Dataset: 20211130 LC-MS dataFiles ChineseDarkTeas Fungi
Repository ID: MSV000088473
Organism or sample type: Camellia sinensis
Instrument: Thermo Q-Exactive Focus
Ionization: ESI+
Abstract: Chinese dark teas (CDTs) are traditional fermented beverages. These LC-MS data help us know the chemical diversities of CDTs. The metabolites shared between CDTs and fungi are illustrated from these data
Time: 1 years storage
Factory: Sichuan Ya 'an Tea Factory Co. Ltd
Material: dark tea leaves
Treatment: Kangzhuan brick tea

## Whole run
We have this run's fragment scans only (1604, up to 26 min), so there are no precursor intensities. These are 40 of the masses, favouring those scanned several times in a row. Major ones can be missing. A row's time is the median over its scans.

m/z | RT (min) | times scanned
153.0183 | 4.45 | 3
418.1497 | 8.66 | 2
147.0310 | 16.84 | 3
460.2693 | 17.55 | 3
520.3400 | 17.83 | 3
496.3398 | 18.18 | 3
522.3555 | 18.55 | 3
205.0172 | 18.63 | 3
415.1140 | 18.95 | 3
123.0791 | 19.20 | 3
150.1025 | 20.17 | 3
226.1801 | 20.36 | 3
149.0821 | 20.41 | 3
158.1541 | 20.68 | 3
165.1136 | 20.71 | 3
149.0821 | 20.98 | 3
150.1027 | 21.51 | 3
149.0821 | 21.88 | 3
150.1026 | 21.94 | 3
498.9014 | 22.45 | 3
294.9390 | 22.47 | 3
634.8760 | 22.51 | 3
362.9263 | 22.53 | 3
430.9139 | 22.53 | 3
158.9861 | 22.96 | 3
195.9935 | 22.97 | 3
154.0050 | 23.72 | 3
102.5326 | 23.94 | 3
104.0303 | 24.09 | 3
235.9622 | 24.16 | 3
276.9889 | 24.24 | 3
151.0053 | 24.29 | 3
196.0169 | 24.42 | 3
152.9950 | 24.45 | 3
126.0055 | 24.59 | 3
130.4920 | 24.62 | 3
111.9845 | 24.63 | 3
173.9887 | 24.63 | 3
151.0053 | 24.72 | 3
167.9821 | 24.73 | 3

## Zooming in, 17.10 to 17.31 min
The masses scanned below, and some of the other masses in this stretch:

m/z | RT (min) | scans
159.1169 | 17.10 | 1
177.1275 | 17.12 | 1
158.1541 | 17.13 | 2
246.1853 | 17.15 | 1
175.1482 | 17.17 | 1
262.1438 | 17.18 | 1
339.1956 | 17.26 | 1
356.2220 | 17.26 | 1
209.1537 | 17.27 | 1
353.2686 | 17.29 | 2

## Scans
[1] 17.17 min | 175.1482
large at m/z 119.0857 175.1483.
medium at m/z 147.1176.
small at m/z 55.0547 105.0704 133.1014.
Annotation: Composition C13H19+; not identified further. (p = 1.00).
Peak assignments:
m/z 55.0547 C4H7+ loss of C9H12
m/z 105.0704 C8H9+ loss of C5H10
m/z 119.0857 C9H11+ loss of C4H8
m/z 133.1014 C10H13+ loss of C3H6
m/z 147.1176 C11H15+ loss of C2H4
m/z 175.1483 C13H19+ (precursor)

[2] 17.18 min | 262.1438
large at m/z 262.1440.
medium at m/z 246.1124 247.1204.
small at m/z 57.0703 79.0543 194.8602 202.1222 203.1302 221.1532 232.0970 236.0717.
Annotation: C15H20NO3+; most likely C15H19NO3 as [M+H]+. No structure assigned. (p = 0.77).
Peak assignments:
m/z 57.0703 C4H9+
m/z 79.0543 C6H7+ loss of C9H13NO3
m/z 202.1222 C13H16NO+ loss of C2H4O2
m/z 203.1302 C13H17NO+•
m/z 232.0970 C13H14NO3+ loss of C2H6
m/z 246.1124 C14H16NO3+ loss of CH4
m/z 247.1204 C14H17NO3+•
m/z 262.1440 C15H20NO3+ (precursor)

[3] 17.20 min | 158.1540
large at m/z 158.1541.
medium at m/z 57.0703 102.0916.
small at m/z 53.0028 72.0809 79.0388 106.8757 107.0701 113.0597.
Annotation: C9H20NO+; most likely C9H19NO as [M+H]+. No structure assigned. (p = 0.95).
Peak assignments:
m/z 57.0703 C4H9+ loss of C5H11NO
m/z 72.0809 C4H10N+ loss of C5H10O
m/z 102.0916 C5H12NO+ loss of C4H8
m/z 158.1541 C9H20NO+ (precursor)

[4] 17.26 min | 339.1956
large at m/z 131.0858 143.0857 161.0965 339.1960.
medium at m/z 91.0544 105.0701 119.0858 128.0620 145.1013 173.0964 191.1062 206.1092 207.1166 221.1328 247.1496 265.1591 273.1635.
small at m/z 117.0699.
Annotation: Composition C22H27O3+; not identified further. (p = 0.99). Class: Benzene and substituted derivatives.
Peak assignments:
m/z 91.0544 C7H7+
m/z 105.0701 C8H9+
m/z 117.0699 C9H9+
m/z 119.0858 C9H11+
m/z 128.0620 C10H8+•
m/z 131.0858 C10H11+
m/z 143.0857 C11H11+ loss of C11H16O3
m/z 145.1013 C11H13+ loss of C11H14O3
m/z 161.0965 C11H13O+ loss of C11H14O2
m/z 173.0964 C12H13O+ loss of C10H14O2
m/z 191.1062 C12H15O2+ loss of C10H12O
m/z 206.1092 C16H14+•
m/z 207.1166 C16H15+ loss of C6H12O3
m/z 221.1328 C17H17+ loss of C5H10O3
m/z 265.1591 C19H21O+ loss of C3H6O2
m/z 273.1635 C21H21+
m/z 339.1960 C22H27O3+ (precursor)

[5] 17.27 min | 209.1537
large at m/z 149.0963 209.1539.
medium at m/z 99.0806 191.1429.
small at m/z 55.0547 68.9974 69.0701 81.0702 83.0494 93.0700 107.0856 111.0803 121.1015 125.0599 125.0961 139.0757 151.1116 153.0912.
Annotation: C13H21O2+; most likely C13H20O2 as [M+H]+. No structure assigned. (p = 0.85).
Peak assignments:
m/z 55.0547 C4H7+ loss of C9H14O2
m/z 69.0701 C5H9+ loss of C8H12O2
m/z 81.0702 C6H9+ loss of C7H12O2
m/z 83.0494 C5H7O+ loss of C8H14O
m/z 93.0700 C7H9+ loss of C6H12O2
m/z 99.0806 C6H11O+ loss of C7H10O
m/z 107.0856 C8H11+ loss of C5H10O2
m/z 121.1015 C9H13+ loss of C4H8O2
m/z 125.0599 C7H9O2+ loss of C6H12
m/z 125.0961 C8H13O+ loss of C5H8O
m/z 139.0757 C8H11O2+ loss of C5H10
m/z 149.0963 C10H13O+ loss of C3H8O
m/z 151.1116 C10H15O+ loss of C3H6O
m/z 153.0912 C9H13O2+ loss of C4H8
m/z 191.1429 C13H19O+ loss of H2O
m/z 209.1539 C13H21O2+ (precursor)

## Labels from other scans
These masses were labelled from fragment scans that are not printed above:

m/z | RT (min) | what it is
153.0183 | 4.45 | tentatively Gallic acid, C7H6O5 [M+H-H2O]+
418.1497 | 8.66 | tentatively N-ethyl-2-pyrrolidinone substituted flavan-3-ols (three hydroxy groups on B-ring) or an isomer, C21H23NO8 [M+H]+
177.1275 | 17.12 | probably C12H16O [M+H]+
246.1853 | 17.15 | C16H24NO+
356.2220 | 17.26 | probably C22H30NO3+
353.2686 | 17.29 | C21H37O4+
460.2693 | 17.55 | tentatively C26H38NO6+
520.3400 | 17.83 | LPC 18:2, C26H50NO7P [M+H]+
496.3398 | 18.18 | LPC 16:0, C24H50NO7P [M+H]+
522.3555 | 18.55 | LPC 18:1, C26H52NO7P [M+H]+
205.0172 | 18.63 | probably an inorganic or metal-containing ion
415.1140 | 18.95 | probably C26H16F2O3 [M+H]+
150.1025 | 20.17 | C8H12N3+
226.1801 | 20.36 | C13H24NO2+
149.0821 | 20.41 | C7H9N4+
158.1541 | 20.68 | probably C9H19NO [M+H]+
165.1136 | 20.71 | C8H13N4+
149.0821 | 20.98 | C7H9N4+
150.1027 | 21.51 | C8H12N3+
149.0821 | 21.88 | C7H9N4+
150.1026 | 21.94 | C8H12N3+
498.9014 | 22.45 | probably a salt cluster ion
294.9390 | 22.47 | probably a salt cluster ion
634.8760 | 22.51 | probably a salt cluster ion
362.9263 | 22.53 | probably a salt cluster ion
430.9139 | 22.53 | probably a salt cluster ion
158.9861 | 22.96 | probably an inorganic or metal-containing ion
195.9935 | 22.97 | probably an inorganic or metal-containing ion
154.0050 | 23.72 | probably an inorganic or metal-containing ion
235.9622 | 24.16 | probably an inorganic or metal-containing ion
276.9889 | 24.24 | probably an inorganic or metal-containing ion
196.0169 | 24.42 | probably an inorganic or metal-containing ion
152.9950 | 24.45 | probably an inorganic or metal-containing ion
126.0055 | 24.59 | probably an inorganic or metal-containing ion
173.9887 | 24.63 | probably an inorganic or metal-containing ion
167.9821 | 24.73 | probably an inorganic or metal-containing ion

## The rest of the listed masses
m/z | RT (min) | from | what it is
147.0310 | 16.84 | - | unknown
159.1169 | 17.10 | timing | probably [M+H-H2O]+ of the molecule that gives 177.1275 (C12H16O)
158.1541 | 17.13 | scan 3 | probably C9H19NO [M+H]+
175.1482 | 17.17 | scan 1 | C13H19+
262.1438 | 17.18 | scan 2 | probably C15H19NO3 [M+H]+
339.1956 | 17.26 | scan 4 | C22H27O3+
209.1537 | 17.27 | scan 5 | probably C13H20O2 [M+H]+
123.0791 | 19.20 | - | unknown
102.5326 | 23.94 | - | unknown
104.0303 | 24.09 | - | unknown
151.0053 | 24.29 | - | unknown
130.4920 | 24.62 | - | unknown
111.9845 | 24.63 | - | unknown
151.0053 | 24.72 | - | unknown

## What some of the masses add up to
- At 17.12 min, 2 masses probably come from one molecule, C12H16O: 177.1275 [M+H]+ and 159.1169 [M+H-H2O]+.